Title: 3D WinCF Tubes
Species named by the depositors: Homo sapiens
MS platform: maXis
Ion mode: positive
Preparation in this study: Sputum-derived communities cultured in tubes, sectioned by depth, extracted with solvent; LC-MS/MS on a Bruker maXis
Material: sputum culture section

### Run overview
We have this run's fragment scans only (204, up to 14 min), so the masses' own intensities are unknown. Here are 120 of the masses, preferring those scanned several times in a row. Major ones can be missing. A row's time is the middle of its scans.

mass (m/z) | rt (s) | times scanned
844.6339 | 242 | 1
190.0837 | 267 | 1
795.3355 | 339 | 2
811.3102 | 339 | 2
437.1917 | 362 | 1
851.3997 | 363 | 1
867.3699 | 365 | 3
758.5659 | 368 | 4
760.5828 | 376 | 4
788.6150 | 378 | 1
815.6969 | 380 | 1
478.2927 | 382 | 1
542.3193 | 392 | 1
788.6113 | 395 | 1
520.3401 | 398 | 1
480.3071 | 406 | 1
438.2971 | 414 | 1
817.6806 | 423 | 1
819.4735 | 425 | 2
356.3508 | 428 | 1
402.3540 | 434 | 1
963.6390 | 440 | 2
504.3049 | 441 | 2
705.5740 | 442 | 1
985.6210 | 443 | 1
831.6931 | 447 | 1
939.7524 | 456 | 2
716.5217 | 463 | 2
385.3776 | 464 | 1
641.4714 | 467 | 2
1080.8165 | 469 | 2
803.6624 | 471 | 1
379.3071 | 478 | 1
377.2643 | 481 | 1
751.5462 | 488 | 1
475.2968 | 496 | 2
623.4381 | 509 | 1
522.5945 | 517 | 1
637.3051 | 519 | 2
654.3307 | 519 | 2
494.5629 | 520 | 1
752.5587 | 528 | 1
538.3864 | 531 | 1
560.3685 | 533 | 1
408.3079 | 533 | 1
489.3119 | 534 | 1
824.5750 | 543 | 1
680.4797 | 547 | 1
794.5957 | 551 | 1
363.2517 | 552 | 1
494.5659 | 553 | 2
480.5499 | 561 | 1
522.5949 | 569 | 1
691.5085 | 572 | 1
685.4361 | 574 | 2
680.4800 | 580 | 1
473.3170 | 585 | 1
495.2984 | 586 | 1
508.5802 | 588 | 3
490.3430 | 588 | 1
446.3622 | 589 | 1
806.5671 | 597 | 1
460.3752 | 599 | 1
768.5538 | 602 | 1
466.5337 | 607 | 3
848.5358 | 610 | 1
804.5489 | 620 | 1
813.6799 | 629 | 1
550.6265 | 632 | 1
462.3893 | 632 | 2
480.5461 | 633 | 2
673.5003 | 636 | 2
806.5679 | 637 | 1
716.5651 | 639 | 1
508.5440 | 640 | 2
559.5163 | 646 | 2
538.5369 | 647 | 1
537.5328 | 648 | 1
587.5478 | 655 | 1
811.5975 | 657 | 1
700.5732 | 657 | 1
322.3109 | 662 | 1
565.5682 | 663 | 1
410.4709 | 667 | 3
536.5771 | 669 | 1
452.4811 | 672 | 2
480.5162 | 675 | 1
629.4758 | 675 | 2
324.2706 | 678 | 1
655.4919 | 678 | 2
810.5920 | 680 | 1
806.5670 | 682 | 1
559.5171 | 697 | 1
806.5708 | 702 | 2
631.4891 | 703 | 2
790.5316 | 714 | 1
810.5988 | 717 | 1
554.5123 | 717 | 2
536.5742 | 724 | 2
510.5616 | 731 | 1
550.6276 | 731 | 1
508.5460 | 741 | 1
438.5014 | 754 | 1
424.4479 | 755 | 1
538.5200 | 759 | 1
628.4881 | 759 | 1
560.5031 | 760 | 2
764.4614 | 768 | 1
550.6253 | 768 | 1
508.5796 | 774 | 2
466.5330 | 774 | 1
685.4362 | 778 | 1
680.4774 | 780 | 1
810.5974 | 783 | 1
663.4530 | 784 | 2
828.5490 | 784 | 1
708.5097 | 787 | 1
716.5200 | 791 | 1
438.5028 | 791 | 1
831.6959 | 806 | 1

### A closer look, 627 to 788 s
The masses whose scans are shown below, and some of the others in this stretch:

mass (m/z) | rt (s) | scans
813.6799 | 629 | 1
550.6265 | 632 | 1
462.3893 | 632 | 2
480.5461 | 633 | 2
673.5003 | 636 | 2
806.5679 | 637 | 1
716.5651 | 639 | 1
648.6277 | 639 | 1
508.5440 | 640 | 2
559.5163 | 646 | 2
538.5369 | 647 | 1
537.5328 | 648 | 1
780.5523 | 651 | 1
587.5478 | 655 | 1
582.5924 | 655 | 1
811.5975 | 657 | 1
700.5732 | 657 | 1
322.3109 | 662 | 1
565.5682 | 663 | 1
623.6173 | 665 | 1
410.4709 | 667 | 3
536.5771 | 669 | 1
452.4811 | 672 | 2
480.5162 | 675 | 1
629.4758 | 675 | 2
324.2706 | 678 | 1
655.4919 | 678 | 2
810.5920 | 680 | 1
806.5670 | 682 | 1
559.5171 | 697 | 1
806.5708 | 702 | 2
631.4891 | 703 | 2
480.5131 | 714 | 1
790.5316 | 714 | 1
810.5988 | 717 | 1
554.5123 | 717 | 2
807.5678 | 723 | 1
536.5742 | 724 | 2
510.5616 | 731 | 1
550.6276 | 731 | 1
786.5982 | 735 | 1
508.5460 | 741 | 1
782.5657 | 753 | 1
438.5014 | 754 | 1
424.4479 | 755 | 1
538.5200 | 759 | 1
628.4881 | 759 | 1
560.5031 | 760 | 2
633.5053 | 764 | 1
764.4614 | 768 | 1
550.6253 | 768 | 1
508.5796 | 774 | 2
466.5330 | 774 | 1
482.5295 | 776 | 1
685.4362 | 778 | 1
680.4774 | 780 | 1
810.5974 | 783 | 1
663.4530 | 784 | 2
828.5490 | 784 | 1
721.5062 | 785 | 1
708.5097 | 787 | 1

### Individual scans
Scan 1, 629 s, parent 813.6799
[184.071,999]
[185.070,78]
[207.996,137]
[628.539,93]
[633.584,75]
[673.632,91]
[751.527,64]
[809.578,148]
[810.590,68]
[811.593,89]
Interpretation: SM 42:2;O2, C47H93N2O6P, [M+H]+; sphingomyelin by its class-specific fragments. Sum composition; the individual chains are not resolved.
Peak formulas, by exact mass:
  628.539: C37H75NO4P+

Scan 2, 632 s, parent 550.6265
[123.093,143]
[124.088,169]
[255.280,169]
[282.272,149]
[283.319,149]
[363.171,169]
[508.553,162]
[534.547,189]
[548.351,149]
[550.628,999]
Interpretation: Best ion formula, uncertain: C38H80N+. A better scan would help confirm this. Some main peaks are unassigned, so the spectrum may be mixed.

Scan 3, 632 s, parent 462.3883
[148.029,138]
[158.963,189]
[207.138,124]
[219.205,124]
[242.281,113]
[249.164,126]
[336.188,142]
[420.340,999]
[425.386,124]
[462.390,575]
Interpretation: Best ion formula, uncertain: C27H53NNaO3+. Another ion of the same compound would help confirm this.
Peak formulas, by exact mass:
  462.390: C27H53NNaO3+ (precursor)
  420.340: C24H47NNaO3+ loss of C3H6
  207.138: C13H19O2+

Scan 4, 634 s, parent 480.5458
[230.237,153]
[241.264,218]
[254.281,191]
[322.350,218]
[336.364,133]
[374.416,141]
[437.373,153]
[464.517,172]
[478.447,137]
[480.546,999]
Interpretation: Best ion formula, uncertain: C33H70N+. A better scan would help confirm this. Some main peaks are unassigned, so the spectrum may be mixed.

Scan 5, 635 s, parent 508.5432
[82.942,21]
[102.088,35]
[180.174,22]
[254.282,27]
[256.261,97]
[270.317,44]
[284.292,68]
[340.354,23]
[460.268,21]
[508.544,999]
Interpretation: Best ion formula, uncertain: C34H70NO+. A better scan would help confirm this.

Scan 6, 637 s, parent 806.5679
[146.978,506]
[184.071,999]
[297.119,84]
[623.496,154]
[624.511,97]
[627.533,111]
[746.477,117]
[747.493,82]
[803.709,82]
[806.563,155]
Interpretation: Likely formula C46H80NO8P ([M+H]+, ion C46H81NO8P+). Likely class: Glycerophospholipids.
Peak formulas, by exact mass:
  747.493: C43H72O8P+ loss of C3H9N
  627.533: C41H71O4+

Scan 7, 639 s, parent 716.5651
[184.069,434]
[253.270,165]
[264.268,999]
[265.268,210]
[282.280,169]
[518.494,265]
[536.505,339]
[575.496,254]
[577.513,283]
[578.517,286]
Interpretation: Likely formula C40H77NO9 ([M+H]+, ion C40H78NO9+). Likely class: Sphingolipids.
Peak formulas, by exact mass:
  578.517: C36H68NO4+
  577.513: C37H69O4+
  536.505: C34H66NO3+
  518.494: C34H64NO2+
  282.280: C18H36NO+
  264.268: C18H34N+

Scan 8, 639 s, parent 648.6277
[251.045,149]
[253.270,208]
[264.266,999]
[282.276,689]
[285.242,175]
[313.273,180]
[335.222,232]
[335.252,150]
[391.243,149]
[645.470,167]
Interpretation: [M+H]+ of Cer 18:1;O2/24:1, C42H81NO3 (rule-based lipid annotation).
Peak formulas, by exact mass:
  313.273: C19H37O3+
  285.242: C17H33O3+
  282.276: C18H36NO+
  264.266: C18H34N+

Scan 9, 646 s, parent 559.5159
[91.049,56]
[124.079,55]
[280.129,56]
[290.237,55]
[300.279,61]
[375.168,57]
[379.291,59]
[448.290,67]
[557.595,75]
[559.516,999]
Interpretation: Best ion formula, uncertain: C34H68N2NaO2+. Another ion of the same compound would help confirm this.

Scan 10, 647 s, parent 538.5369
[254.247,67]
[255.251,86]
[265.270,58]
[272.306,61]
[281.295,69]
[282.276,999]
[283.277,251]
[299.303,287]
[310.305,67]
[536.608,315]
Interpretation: Best ion formula, uncertain: C34H69N2O2+. The selected precursor is its M+1 isotope peak.

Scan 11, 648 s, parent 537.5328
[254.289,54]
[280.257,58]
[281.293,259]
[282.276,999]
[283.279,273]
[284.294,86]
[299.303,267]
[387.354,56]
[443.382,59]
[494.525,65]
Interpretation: Likely formula C34H68N2O2 ([M+H]+, ion C34H69N2O2+).
Peak formulas, by exact mass:
  494.525: C33H68NO+ loss of HNCO
  299.303: C18H39N2O+
  284.294: C18H38NO+
  282.276: C18H36NO+
  281.293: C18H37N2+
Possible structures for C34H68N2O2 [M+H]+ (probability):
  N-[2-(hexadecanoylamino)ethyl]hexadecanamide, CCCCCCCCCCCCCCCC(=O)NCCNC(=O)CCCCCCCCCCCCCCC (38%)
  2-hexyl-N-[2-(2-hexyldecanoylamino)ethyl]decanamide, CCCCCCCCC(CCCCCC)C(=O)NCCNC(=O)C(CCCCCC)CCCCCCCC (3%)
  not listed (59%)

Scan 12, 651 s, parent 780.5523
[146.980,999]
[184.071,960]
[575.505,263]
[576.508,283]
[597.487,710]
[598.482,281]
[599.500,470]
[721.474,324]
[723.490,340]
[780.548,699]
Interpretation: Best ion formula, uncertain: C44H79NO8P+.

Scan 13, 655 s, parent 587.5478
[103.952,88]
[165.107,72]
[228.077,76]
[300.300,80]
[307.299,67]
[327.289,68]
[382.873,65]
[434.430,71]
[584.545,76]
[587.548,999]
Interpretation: Best ion formula, uncertain: C36H72N2NaO2+. Another ion of the same compound would help confirm this.

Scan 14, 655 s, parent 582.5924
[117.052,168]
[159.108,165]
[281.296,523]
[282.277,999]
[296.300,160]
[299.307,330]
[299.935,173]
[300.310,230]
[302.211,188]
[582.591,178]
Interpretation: Best ion formula, uncertain: C36H76N3O2+. Another ion of the same compound would help confirm this.

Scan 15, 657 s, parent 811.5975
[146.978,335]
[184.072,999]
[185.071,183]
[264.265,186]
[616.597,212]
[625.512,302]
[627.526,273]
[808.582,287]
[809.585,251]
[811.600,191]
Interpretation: Best ion formula, uncertain: C45H84N2O8P+. A better scan would help confirm this.

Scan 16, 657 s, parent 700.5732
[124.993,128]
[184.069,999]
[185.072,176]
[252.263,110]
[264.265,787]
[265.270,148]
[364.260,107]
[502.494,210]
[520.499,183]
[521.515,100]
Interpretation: Fragments are those of a hexosylceramide. Mass fits HexCer 18:1;O2/16:0, C40H77NO8, as [M+H]+.
Peak formulas, by exact mass:
  502.494: C34H64NO+

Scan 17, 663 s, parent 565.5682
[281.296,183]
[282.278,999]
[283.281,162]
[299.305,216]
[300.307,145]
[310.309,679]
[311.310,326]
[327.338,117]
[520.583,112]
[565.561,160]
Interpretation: [M+H]+ of C36H72N2O2; a weak lead is N-[2-(hexadecanoylamino)ethyl]octadecanamide, CCCCCCCCCCCCCCCCCC(=O)NCCNC(=O)CCCCCCCCCCCCCCC or something close to it. A better scan would help confirm this.
Peak formulas, by exact mass:
  565.561: C36H73N2O2+ (precursor)
  327.338: C20H43N2O+
  310.309: C20H40NO+
  299.305: C18H39N2O+
  282.278: C18H36NO+
  281.296: C18H37N2+

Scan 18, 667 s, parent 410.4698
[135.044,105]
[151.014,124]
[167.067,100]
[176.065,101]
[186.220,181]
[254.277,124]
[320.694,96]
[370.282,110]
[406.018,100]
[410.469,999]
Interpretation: Best ion formula, uncertain: C28H60N+. A better scan would help confirm this.

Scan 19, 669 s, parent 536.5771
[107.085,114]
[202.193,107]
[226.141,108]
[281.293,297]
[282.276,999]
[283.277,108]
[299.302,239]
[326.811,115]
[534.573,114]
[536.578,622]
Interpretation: Best ion formula, uncertain: C36H74NO+. A better scan would help confirm this.

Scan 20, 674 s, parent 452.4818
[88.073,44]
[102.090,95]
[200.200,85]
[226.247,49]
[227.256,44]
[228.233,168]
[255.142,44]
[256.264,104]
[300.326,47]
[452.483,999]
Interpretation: Best ion formula, uncertain: C30H62NO+.

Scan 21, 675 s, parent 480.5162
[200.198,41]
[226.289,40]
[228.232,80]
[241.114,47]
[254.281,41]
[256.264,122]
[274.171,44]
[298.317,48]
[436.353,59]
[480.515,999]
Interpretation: Best ion formula, uncertain: C32H66NO+. A better scan would help confirm this.

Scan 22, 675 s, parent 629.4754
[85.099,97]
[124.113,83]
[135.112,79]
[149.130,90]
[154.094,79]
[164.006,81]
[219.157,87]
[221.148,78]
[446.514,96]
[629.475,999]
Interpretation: Best ion formula, uncertain: C37H66NaO6+. Another ion of the same compound would help confirm this.

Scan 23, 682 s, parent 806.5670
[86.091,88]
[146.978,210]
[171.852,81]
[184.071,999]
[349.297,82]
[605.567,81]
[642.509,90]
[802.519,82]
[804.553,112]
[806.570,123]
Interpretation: Best ion formula, uncertain: C46H81NO8P+. Likely class: Glycerophospholipids.
Peak formulas, by exact mass:
  806.570: C46H81NO8P+ (precursor)
  605.567: C43H73O+

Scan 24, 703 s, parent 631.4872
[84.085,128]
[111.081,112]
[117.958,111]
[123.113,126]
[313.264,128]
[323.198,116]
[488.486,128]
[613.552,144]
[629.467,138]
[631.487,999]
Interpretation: Best ion formula, uncertain: C39H67O6+. A better scan would help confirm this.

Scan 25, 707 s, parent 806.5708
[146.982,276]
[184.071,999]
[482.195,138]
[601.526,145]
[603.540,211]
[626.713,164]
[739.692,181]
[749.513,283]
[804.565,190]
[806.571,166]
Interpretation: Best ion formula, uncertain: C46H81NO8P+.

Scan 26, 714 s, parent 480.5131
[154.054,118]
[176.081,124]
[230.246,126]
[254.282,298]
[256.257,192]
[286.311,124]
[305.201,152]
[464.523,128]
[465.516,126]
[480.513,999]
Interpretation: Best ion formula, uncertain: C32H66NO+. A better scan would help confirm this.

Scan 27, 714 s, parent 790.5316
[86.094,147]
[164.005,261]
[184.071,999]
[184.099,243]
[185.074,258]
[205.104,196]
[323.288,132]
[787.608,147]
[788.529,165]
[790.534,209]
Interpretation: Best ion formula, uncertain: C45H77NO8P+. A better scan would help confirm this.

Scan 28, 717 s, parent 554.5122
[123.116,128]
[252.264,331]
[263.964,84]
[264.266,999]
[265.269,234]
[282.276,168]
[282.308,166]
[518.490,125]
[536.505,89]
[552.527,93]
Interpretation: Probably Cer 34:1;O3, C34H67NO4, as [M+H]+.
Peak formulas, by exact mass:
  536.505: C34H66NO3+ loss of H2O
  518.490: C34H64NO2+ loss of 2 H2O
  282.276: C18H36NO+
  264.266: C18H34N+
  123.116: C9H15+

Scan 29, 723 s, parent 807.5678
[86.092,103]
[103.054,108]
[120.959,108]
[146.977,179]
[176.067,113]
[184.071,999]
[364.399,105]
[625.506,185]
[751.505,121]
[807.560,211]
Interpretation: Best ion formula, uncertain: C46H81NO8P+. The selected precursor is its M+1 isotope peak.

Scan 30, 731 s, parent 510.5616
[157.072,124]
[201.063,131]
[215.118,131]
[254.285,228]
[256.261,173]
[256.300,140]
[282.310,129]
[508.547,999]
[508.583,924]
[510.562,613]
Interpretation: Best ion formula, uncertain: C34H72NO+.

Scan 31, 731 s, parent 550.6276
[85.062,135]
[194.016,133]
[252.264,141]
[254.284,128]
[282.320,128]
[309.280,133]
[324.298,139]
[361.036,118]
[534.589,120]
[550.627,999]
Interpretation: Best ion formula, uncertain: C38H80N+. A better scan would help confirm this. Some main peaks are unassigned, so the spectrum may be mixed.

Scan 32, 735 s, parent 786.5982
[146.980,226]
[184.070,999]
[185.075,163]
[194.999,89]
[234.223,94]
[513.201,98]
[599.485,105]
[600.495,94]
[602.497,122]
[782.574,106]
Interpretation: Best ion formula, uncertain: C44H85NO8P+.

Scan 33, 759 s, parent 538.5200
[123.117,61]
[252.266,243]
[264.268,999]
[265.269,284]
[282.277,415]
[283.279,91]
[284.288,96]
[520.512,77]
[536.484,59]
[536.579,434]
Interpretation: The fragments point to ceramide: Cer 18:1;O2/16:0, C34H67NO3, [M+H]+.
Peak formulas, by exact mass:
  520.512: C34H66NO2+ loss of H2O
  282.277: C18H36NO+
  264.268: C18H34N+
  252.266: C17H34N+
  123.117: C9H15+

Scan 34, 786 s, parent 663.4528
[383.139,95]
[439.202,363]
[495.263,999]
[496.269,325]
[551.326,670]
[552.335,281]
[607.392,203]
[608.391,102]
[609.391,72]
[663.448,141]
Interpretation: [M+H]+ of C42H63O4P. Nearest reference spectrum Tris(2,4-di-tert-butylphenyl)phosphate, O(c1ccc(C(C)(C)C)cc1C(C)(C)C)P(=O)(Oc1ccc(C(C)(C)C)cc1C(C)(C)C)Oc1ccc(C(C)(C)C)cc1C(C)(C)C; the fit is partial, so an isomer is as likely.
Peak formulas, by exact mass:
  663.448: C42H64O4P+ (precursor)
  607.392: C38H56O4P+ loss of C4H8
  551.326: C34H48O4P+
  495.263: C30H40O4P+
  439.202: C26H32O4P+
  383.139: C22H24O4P+

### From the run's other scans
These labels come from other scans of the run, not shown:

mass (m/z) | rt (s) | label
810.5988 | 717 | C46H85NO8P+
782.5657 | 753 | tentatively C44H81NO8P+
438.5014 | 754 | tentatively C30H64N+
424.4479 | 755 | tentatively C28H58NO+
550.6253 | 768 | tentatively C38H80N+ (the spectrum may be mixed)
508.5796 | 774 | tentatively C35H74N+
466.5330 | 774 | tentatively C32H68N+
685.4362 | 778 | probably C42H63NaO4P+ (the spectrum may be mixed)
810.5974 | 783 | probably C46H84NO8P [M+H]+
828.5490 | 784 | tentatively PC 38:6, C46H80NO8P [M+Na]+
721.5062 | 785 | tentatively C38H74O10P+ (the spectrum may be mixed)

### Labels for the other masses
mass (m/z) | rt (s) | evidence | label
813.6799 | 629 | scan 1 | SM 42:2;O2, C47H93N2O6P [M+H]+
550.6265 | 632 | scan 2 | tentatively C38H80N+ (the spectrum may be mixed)
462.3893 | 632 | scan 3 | tentatively C27H53NNaO3+
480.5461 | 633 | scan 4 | tentatively C33H70N+ (the spectrum may be mixed)
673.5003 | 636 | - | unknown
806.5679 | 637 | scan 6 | probably C46H80NO8P [M+H]+
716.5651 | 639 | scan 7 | probably C40H77NO9 [M+H]+
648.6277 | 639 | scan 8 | Cer 18:1;O2/24:1, C42H81NO3 [M+H]+
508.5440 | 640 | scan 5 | tentatively C34H70NO+
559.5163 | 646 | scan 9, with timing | probably [M+Na]+ of the molecule that gives 537.5328 (C34H68N2O2)
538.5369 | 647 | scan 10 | perhaps an isotope peak of C34H69N2O2+
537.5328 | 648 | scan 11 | probably C34H68N2O2 [M+H]+
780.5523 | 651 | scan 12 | tentatively C44H79NO8P+
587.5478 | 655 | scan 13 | tentatively C36H72N2NaO2+
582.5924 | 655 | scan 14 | tentatively C36H76N3O2+
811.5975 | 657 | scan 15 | tentatively C45H84N2O8P+
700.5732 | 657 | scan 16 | HexCer 18:1;O2/16:0, C40H77NO8 [M+H]+
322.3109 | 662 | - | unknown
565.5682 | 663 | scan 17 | tentatively N-[2-(hexadecanoylamino)ethyl]octadecanamide or an isomer, C36H72N2O2 [M+H]+, usually a lab contaminant
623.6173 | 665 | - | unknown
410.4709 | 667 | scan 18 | tentatively C28H60N+
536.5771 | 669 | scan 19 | tentatively C36H74NO+
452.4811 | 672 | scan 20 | tentatively C30H62NO+
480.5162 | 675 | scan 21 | tentatively C32H66NO+
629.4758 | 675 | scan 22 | tentatively C37H66NaO6+
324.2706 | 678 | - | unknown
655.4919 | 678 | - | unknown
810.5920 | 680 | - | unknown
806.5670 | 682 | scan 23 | tentatively C46H81NO8P+
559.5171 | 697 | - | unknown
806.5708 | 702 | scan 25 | tentatively C46H81NO8P+
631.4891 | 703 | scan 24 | tentatively C39H67O6+
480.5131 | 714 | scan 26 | tentatively C32H66NO+
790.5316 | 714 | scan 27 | tentatively C45H77NO8P+
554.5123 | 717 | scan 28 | likely Cer 34:1;O3, C34H67NO4 [M+H]+
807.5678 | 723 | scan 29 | perhaps an isotope peak of C46H81NO8P+
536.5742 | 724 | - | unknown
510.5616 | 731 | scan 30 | tentatively C34H72NO+
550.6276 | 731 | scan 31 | tentatively C38H80N+ (the spectrum may be mixed)
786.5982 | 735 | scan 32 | tentatively C44H85NO8P+
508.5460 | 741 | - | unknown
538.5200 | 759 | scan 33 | Cer 18:1;O2/16:0, C34H67NO3 [M+H]+
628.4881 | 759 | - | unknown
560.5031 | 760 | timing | probably [M+Na]+ of the molecule that gives 538.5200 (Cer 18:1;O2/16:0)
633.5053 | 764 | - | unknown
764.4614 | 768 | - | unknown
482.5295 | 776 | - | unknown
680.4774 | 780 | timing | probably [M+NH4]+ of the molecule that gives 663.4530 (tentatively Tris(2,4-di-tert-butylphenyl)phosphate or an isomer), usually a lab contaminant
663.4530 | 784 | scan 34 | tentatively Tris(2,4-di-tert-butylphenyl)phosphate or an isomer, C42H63O4P [M+H]+, usually a lab contaminant
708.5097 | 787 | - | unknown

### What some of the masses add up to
- At 648 s, 2 masses probably come from one molecule, C34H68N2O2: 537.5328 [M+H]+ and 559.5163 [M+Na]+.
- At 759 s, 2 masses probably come from one molecule, Cer 18:1;O2/16:0 (C34H67NO3): 538.5200 [M+H]+ and 560.5031 [M+Na]+.
- At 784 s, 2 masses probably come from one molecule, tentatively Tris(2,4-di-tert-butylphenyl)phosphate or an isomer (C42H63O4P), usually a lab contaminant: 663.4530 [M+H]+ and 680.4774 [M+NH4]+.